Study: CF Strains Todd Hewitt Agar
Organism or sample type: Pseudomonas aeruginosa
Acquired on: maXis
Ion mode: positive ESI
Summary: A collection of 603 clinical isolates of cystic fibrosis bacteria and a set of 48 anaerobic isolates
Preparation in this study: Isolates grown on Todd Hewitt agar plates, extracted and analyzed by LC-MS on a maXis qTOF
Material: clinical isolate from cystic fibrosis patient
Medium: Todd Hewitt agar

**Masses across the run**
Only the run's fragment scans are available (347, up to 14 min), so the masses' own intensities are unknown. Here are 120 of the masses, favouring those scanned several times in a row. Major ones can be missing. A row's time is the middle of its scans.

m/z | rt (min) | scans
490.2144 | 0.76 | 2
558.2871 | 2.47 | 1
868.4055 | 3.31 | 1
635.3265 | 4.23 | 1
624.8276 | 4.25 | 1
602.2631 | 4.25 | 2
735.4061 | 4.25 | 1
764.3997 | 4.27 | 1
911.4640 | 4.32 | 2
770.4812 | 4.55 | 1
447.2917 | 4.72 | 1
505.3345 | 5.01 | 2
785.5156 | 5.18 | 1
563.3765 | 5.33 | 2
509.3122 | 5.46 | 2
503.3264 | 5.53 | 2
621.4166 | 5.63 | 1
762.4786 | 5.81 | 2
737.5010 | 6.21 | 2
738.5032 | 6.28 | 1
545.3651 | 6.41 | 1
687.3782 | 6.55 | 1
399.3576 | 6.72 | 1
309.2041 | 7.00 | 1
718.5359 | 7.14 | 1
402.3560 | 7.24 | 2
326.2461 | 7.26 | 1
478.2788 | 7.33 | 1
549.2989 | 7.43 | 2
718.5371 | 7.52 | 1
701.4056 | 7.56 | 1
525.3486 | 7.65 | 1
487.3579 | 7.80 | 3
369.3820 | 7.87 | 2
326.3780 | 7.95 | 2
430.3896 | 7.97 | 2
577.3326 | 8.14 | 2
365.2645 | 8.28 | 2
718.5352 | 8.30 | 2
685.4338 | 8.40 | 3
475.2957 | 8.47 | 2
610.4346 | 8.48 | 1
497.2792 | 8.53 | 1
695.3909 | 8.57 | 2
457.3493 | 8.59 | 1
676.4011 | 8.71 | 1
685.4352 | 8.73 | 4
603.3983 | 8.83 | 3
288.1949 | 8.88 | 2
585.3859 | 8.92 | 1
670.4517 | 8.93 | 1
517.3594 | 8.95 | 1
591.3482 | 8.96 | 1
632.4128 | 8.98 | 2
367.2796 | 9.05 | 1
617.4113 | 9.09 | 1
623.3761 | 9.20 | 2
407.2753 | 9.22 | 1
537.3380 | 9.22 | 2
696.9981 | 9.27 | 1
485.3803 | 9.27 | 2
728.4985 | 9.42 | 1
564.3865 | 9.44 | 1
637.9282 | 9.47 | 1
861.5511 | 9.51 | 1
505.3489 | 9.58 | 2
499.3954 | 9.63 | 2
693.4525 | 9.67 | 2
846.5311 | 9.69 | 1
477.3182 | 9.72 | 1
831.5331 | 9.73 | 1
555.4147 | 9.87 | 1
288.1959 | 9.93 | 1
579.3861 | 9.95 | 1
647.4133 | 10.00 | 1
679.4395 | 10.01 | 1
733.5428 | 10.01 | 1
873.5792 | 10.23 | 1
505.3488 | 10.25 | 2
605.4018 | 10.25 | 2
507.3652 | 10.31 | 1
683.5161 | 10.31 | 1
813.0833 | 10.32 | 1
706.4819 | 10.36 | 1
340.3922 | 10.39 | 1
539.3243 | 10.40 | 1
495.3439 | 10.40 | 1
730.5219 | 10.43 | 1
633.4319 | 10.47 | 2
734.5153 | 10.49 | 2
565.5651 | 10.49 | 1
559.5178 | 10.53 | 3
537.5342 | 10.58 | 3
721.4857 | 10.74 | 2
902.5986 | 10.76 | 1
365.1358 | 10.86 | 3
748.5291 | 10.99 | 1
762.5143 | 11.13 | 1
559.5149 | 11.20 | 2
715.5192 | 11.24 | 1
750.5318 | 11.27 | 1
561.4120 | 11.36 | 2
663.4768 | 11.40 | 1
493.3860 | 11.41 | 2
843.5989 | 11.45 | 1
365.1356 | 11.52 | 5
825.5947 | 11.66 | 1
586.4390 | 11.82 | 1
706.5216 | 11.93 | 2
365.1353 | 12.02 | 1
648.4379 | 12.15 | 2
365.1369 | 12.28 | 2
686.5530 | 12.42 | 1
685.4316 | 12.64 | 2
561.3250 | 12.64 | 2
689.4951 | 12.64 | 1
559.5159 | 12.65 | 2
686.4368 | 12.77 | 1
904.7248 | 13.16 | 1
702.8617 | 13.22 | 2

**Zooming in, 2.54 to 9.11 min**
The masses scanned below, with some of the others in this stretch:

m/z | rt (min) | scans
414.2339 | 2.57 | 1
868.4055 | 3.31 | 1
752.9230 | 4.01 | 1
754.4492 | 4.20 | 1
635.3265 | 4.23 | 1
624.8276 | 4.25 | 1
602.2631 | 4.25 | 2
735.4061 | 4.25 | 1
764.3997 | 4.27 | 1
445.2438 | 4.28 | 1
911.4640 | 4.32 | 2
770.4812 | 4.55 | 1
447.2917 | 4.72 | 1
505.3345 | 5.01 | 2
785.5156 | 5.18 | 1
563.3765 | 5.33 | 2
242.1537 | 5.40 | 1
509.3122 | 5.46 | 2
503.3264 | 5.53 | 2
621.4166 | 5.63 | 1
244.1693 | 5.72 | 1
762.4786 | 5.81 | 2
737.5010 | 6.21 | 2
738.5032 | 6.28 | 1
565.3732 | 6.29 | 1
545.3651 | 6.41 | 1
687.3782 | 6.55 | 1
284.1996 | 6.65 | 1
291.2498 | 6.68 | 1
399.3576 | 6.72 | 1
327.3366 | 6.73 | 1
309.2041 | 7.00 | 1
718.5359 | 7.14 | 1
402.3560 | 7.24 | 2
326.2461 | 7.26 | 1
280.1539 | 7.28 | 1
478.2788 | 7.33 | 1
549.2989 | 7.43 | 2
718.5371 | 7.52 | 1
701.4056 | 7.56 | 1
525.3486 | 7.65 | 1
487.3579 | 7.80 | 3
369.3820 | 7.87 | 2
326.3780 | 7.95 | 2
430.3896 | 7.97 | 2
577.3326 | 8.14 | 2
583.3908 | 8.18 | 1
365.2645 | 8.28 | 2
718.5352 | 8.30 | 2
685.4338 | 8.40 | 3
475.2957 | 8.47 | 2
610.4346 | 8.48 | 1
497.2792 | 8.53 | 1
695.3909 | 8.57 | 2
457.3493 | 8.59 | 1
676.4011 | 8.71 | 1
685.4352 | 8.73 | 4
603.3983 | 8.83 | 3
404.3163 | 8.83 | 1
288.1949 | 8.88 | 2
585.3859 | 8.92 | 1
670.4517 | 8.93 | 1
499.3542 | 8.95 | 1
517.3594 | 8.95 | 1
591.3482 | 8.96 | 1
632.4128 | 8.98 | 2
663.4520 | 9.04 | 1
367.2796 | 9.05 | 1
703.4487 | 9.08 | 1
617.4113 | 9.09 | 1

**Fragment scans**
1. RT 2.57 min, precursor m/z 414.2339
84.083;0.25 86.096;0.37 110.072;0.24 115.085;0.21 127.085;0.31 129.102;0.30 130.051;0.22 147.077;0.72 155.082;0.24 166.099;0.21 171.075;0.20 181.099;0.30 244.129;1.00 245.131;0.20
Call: By mass alone: 115.085 C5H11N2O+, 86.096 C5H12N+. Commonly read as 86.096 (leucine or isoleucine immonium), though other structures fit.

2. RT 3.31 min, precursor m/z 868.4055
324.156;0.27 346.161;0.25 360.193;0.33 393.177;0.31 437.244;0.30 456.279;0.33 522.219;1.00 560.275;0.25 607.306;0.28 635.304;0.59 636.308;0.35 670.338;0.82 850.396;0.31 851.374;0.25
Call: Neutral losses: NH3 to 851.374, H2O to 850.396.

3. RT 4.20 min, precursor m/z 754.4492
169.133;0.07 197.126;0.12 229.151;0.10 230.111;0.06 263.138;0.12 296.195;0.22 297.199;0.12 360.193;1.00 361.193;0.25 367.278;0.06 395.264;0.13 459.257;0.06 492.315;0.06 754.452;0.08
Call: Ion C39H60N7O8+, likely [M+H]+ of C39H59N7O8; structure open. Likely class: Polypeptides.
Peak formulas, by exact mass:
- 169.133 C9H17N2O+
- 263.138 C14H19N2O3+
- 296.195 C15H26N3O3+
- 754.452 C39H60N7O8+ precursor
Structure candidates for C39H59N7O8 [M+H]+, most likely first:
- CC(C)C(N)C(=O)N1CCCC1C(=O)NC(C(=O)NC(C(=O)N1CCCC1C(=O)N1CCCC1C(=O)NC(Cc1ccccc1)C(=O)O)C(C)C)C(C)C (in silico): 0.19
- CC(C)C(NC(=O)C1CCCN1)C(=O)NC(C(=O)NC(C(=O)N1CCCC1C(=O)N1CCCC1C(=O)NC(Cc1ccccc1)C(=O)O)C(C)C)C(C)C (in silico): 0.03
- other: 0.78

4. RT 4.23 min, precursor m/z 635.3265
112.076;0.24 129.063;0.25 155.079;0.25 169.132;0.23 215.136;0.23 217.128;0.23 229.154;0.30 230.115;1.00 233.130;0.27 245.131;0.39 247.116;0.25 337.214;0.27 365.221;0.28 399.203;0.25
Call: By mass alone: 112.076 C6H10NO+.

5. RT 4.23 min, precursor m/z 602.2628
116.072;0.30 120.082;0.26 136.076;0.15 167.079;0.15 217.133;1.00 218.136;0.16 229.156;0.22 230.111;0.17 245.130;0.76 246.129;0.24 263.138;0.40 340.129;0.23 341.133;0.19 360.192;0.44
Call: Ion C29H40N5O7S+, likely [M+H]+ of C29H39N5O7S; structure open. This scan alone may not settle the call.
Peak formulas, by exact mass:
- 136.076 C8H10NO+
- 217.133 C13H17N2O+
- 246.129 C15H20NS+
- 263.138 C14H19N2O3+
Structure candidates for C29H39N5O7S [M+H]+, most likely first:
- CSCCC(NC(=O)C1CCC(=O)N1)C(=O)N1CCCC1C(=O)NC(Cc1ccccc1)C(=O)N1CCCC1C(=O)O (in silico): 0.12
- other: 0.88

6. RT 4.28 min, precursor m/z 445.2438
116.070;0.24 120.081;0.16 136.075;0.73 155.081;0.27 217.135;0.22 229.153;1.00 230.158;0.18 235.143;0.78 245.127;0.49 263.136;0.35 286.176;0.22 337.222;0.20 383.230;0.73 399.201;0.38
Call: Neutral losses: C2H6O to 399.201. By mass alone: 120.081 C8H10N+, 116.070 C5H10NO2+. Commonly read as 120.081 (phenylalanine immonium), though other structures fit.

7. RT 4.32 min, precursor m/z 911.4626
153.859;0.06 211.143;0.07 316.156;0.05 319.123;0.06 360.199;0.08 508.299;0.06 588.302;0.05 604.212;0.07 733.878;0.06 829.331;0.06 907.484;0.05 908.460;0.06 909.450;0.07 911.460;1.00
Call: Tentatively CCC(C)C(NC(=O)C1CCCN1C(=O)CNC(=O)C1CCCN1C(=O)C(Cc1ccccc1)NC(=O)C1CCCN1C(=O)C(Cc1ccc(O)cc1)NC(=O)C(N)C(C)C)C(=O)O or a related isomer (C46H64N8O10, [M+Na]+). Likely class: Carboxylic acids and derivatives. Another ion of the same compound would help confirm this.
Peak formulas, by exact mass:
- 211.143 C11H19N2O2+
- 911.460 C46H64N8NaO10+ precursor

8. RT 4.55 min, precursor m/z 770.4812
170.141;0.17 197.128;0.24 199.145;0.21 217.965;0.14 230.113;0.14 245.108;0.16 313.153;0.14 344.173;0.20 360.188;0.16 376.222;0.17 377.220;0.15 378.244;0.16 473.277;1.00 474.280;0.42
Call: Ion C40H64N7O8+, likely [M+H]+ of C40H63N7O8; structure open. This scan alone may not settle the call.
Peak formulas, by exact mass:
- 197.128 C10H17N2O2+
- 199.145 C10H19N2O2+
- 313.153 C18H21N2O3+
Structure candidates for C40H63N7O8 [M+H]+, most likely first:
- CC(C)CC(NC(=O)C(Cc1ccccc1)NC(=O)C1CCCN1C(=O)C1CCCN1C(=O)C(NC(=O)C(NC(=O)C(N)C(C)C)C(C)C)C(C)C)C(=O)O (in silico): 0.11
- other: 0.89

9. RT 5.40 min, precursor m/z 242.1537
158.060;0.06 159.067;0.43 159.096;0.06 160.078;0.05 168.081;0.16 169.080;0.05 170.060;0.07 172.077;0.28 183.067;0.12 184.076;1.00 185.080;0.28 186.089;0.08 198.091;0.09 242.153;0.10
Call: Candidate ion formulas, none certain: C16H20NO+, score 0.93. The first would be C16H19NO as [M+H]+. Under C16H20NO+: assigned ions: 198.091 C13H12NO+, 186.089 C12H12NO+, 184.076 C12H10NO+, 170.060 C11H8NO+, 168.081 C12H10N+, 158.060 C10H8NO+.

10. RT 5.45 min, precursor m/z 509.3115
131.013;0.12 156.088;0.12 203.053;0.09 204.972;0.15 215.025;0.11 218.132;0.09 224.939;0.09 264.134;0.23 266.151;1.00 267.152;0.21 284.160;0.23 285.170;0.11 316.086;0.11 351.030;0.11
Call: Best ion formula, uncertain: C32H42N2NaO2+. This scan alone may not settle the call.
Peak formulas, by exact mass:
- 264.134 C16H19NNaO+
- 284.160 C16H23NNaO2+

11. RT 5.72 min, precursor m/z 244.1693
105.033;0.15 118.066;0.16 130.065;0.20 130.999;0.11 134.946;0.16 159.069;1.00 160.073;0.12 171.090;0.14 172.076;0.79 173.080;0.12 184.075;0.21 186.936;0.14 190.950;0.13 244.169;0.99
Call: Ion C16H22NO+, likely [M+H]+ of C16H21NO; structure open.

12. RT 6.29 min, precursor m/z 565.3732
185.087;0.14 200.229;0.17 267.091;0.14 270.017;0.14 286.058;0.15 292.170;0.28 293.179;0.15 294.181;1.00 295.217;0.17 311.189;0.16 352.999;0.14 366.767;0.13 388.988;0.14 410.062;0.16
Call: The ion is C36H50N2NaO2+. This scan alone may not settle the call.
Peak formulas, by exact mass:
- 267.091 C19H11N2+
- 292.170 C20H22NO+
- 294.181 C18H25NNaO+
- 295.217 C20H27N2+

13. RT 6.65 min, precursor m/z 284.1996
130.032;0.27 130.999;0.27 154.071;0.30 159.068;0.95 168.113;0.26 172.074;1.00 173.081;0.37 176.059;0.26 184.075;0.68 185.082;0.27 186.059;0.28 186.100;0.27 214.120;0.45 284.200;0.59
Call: Candidate ion formulas, none certain: C19H26NO+, score 0.39.

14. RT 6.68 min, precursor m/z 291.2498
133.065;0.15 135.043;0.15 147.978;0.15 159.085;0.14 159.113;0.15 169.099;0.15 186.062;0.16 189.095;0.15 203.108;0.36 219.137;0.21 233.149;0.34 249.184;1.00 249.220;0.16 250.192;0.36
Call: Not annotated.

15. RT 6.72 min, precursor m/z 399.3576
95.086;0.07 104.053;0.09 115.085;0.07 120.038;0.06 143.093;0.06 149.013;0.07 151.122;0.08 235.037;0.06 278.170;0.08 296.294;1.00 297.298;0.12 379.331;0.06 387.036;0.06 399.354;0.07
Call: Ion C23H47N2O3+, likely [M+H]+ of C23H46N2O3; structure open. Likely class: Carboxylic acids and derivatives.
Peak formulas, by exact mass:
- 95.086 C7H11+
- 115.085 C5H11N2O+
- 151.122 C9H15N2+
- 296.294 C19H38NO+
- 399.354 C23H47N2O3+ precursor
Structure candidates for C23H46N2O3 [M+H]+, most likely first:
- pendecamaine, CCCCCCCCCCCCCCCC(=O)NCCC[N+](C)(C)CC(=O)[O-]: 0.50
- other: 0.50

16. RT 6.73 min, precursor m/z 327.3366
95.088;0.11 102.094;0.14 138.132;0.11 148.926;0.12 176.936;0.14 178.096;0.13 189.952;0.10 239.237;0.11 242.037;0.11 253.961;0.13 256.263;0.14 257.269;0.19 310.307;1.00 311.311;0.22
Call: Ion C20H43N2O+, likely [M+H]+ of C20H42N2O; structure open.
Peak formulas, by exact mass:
- 239.237 C16H31O+ (loss of C4H12N2)
- 256.263 C16H34NO+ (loss of C4H9N)
- 310.307 C20H40NO+ (loss of NH3)
Structure candidates for C20H42N2O [M+H]+, most likely first:
- N-(2-aminoethyl)octadecanamide, CCCCCCCCCCCCCCCCCC(=O)NCCN: 0.15
- palmitoylputrescine, CCCCCCCCCCCCCCCC(=O)NCCCCN: 0.08
- 4-amino-N-hexadecylbutanamide, CCCCCCCCCCCCCCCCNC(=O)CCCN: 0.04
- other: 0.73

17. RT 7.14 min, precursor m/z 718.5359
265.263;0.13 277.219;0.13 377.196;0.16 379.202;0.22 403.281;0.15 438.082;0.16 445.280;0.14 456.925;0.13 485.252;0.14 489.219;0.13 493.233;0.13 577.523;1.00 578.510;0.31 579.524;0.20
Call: Level 3: PE 34:1 | C39H76NO8P | [M+H]+.
Peak formulas, by exact mass:
- 578.510 C36H68NO4+

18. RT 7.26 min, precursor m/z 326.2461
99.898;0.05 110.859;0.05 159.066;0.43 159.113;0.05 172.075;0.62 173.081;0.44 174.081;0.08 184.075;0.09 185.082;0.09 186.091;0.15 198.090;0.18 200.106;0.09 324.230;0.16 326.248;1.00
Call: Ion C22H32NO+, likely [M+H]+ of C22H31NO; structure open. Likely class: Quinolines and derivatives.
Peak formulas, by exact mass:
- 172.075 C11H10NO+
- 186.091 C12H12NO+
- 198.090 C13H12NO+
- 200.106 C13H14NO+
- 326.248 C22H32NO+ precursor

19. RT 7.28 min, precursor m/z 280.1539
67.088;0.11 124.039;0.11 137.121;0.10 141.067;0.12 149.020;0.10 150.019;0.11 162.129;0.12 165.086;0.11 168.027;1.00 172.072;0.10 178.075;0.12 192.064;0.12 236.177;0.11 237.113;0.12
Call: Best ion formula, uncertain: C15H22NO4+. Some main peaks are unassigned, so the spectrum may be mixed.

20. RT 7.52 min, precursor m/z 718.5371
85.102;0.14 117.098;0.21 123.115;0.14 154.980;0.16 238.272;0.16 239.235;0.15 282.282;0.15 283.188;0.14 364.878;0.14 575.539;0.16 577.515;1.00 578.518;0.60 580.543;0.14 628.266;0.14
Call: PE 34:1, C39H76NO8P, [M+H]+; phosphatidylethanolamine by its class-specific fragments. Only the total of carbons and double bonds is known.
Peak formulas, by exact mass:
- 85.102 C6H13+
- 239.235 C16H31O+
- 283.188 C16H27O4+
- 575.539 C38H71O3+
- 577.515 C37H69O4+

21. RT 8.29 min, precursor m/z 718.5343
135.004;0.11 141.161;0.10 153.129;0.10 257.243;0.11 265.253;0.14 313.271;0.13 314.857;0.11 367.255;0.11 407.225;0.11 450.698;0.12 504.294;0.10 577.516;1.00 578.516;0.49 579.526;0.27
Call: PE 34:1, C39H76NO8P, [M+H]+; phosphatidylethanolamine by its class-specific fragments.
Peak formulas, by exact mass:
- 265.253 C18H33O+
- 313.271 C19H37O3+
- 577.516 C37H69O4+

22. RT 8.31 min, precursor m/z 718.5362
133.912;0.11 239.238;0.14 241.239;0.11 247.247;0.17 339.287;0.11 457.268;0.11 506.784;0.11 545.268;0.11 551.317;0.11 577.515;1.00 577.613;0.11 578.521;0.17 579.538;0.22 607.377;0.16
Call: PE 34:1, C39H76NO8P, [M+H]+; phosphatidylethanolamine by its class-specific fragments.
Peak formulas, by exact mass:
- 239.238 C16H31O+
- 339.287 C21H39O3+
- 577.515 C37H69O4+
- 579.538 C37H71O4+

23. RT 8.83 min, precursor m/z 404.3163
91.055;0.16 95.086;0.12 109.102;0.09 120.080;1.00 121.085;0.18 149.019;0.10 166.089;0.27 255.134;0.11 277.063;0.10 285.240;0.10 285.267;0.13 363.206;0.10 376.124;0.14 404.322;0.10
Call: Tentatively Phe-C16:0, CCCCCCCCCCCCCCCC(=O)NC(Cc1ccccc1)C(=O)O or a related isomer (C25H41NO3, [M+H]+). Likely class: Carboxylic acids and derivatives.
Peak formulas, by exact mass:
- 91.055 C7H7+
- 95.086 C7H11+
- 109.102 C8H13+
- 120.080 C8H10N+
- 285.240 C17H33O3+

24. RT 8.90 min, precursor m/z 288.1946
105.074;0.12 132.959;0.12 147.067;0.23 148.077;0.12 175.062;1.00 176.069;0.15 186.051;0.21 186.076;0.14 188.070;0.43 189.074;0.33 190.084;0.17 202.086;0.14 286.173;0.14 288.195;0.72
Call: The ion is C18H26NO2+. Likely class: Quinolines and derivatives.
Peak formulas, by exact mass:
- 176.069 C10H10NO2+
- 188.070 C11H10NO2+
- 202.086 C12H12NO2+ (loss of C6H14)
- 288.195 C18H26NO2+ precursor

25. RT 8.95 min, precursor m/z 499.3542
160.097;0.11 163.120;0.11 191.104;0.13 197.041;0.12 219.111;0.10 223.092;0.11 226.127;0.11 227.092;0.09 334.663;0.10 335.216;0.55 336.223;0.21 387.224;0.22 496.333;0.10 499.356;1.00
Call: Not annotated.

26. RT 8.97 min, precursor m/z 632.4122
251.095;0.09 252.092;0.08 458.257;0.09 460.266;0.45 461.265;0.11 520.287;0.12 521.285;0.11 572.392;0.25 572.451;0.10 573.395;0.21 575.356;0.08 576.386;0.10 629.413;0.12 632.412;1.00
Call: Neutral losses: C2H4O2 to 572.392.

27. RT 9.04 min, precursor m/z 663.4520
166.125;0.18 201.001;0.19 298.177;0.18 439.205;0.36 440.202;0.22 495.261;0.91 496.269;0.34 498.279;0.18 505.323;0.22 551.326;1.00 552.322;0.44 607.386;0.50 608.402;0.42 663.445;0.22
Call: Tentatively Tris(2,4-di-tert-butylphenyl)phosphate, CC(C)(C)c1ccc(OP(=O)(Oc2ccc(C(C)(C)C)cc2C(C)(C)C)Oc2ccc(C(C)(C)C)cc2C(C)(C)C)c(C(C)(C)C)c1 or a related isomer (C42H63O4P, [M+H]+).

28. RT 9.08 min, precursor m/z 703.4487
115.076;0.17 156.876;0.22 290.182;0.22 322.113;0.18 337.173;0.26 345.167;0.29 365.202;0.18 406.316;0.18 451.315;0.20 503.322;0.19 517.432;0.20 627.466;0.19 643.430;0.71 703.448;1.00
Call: By mass alone: 115.076 C6H11O2+.

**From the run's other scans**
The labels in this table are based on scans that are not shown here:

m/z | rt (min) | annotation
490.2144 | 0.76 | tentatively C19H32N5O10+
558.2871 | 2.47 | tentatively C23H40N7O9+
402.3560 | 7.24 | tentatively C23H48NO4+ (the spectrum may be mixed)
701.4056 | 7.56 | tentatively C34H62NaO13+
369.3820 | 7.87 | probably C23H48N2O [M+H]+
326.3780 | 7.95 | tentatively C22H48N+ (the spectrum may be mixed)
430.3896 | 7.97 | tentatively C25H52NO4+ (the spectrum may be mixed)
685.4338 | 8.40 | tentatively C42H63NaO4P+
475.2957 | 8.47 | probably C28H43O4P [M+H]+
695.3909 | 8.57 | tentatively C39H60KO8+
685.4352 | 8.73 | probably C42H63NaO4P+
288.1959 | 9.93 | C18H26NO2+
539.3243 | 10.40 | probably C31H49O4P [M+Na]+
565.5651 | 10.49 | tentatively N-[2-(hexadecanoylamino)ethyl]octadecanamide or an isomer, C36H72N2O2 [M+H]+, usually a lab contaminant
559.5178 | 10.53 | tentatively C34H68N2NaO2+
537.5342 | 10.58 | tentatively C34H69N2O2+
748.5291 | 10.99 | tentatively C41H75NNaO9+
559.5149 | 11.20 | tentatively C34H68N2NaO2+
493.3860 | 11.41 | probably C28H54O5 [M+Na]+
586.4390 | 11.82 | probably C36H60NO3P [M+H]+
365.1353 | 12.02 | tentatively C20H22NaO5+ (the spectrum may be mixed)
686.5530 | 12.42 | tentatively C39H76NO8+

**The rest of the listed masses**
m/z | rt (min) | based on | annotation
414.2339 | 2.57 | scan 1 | unassigned
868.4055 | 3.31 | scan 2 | unassigned
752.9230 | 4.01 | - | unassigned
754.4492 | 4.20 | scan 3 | probably C39H59N7O8 [M+H]+
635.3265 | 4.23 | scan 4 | unassigned
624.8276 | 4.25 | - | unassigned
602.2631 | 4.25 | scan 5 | probably C29H39N5O7S [M+H]+
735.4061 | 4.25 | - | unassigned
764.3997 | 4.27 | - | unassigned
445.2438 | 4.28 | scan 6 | unassigned
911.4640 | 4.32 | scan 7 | tentatively CCC(C)C(NC(=O)C1CCCN1C(=O)CNC(=O)C1CCCN1C(=O)C(Cc1ccccc1)NC(=O)C1CCCN1C(=O)C(Cc1ccc(O)cc1)NC(=O)C(N)C(C)C)C(=O)O or an isomer, C46H64N8O10 [M+Na]+
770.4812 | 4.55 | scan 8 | probably C40H63N7O8 [M+H]+
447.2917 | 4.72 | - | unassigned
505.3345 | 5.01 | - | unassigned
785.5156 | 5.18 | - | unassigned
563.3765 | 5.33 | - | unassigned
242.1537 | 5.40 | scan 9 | unassigned
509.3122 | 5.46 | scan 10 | tentatively C32H42N2NaO2+
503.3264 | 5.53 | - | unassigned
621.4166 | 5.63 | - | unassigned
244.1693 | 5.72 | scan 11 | probably C16H21NO [M+H]+
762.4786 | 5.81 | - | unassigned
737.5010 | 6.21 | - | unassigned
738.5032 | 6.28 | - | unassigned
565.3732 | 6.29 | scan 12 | probably C36H50N2NaO2+
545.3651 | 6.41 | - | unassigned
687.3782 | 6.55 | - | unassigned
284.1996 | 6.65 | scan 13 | unassigned
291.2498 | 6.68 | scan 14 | unassigned
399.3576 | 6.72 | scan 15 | probably C23H46N2O3 [M+H]+
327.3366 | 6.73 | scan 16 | probably C20H42N2O [M+H]+
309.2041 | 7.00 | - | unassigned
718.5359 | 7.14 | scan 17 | PE 34:1, C39H76NO8P [M+H]+
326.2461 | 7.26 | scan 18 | probably C22H31NO [M+H]+
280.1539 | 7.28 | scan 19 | tentatively C15H22NO4+ (the spectrum may be mixed)
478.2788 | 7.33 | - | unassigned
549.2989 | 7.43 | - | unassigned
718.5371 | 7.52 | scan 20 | PE 34:1, C39H76NO8P [M+H]+
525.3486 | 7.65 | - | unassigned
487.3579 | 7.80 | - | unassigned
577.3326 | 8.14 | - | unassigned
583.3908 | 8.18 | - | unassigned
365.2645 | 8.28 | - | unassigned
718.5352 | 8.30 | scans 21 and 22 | PE 34:1, C39H76NO8P [M+H]+
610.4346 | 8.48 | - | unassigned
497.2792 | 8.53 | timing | probably [M+Na]+ of the molecule that gives 475.2957 (C28H43O4P)
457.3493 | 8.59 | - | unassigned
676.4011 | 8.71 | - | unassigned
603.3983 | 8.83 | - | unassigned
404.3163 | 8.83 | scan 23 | tentatively Phe-C16:0 or an isomer, C25H41NO3 [M+H]+
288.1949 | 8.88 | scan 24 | C18H26NO2+
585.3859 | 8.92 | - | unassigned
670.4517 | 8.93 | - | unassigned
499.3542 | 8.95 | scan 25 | unassigned
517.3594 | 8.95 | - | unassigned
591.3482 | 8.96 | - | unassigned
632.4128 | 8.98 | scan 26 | unassigned
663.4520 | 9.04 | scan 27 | tentatively Tris(2,4-di-tert-butylphenyl)phosphate or an isomer, C42H63O4P [M+H]+, usually a lab contaminant
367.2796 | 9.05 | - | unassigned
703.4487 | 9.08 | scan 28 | unassigned
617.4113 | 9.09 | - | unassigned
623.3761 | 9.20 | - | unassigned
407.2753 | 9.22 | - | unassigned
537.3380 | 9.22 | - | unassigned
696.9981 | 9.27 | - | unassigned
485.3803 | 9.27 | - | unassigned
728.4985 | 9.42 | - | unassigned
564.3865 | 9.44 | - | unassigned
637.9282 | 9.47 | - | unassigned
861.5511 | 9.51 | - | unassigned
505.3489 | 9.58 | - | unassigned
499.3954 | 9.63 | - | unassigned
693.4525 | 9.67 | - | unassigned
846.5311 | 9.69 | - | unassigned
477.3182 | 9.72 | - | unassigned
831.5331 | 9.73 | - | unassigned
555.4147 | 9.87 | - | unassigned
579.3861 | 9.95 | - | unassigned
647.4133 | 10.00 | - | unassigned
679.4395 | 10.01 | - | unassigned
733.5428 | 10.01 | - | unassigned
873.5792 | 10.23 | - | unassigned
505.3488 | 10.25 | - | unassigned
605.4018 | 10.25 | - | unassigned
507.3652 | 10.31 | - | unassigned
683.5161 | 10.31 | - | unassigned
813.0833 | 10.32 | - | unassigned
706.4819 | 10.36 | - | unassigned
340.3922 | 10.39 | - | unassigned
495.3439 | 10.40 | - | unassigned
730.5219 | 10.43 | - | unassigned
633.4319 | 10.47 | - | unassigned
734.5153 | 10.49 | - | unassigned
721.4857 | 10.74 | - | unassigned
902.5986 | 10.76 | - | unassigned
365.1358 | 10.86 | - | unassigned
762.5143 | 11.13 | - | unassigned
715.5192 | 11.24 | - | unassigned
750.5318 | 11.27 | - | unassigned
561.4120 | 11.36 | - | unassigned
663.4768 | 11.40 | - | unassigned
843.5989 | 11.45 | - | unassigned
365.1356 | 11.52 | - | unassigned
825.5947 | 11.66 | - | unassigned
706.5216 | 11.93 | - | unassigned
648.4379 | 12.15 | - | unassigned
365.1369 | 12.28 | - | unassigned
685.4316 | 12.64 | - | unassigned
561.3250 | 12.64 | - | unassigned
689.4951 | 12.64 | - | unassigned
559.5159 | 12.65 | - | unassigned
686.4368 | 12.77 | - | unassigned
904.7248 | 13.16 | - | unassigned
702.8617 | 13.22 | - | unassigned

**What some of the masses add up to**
- At 8.47 min, 2 masses probably come from one molecule, C28H43O4P: 475.2957 [M+H]+ and 497.2792 [M+Na]+.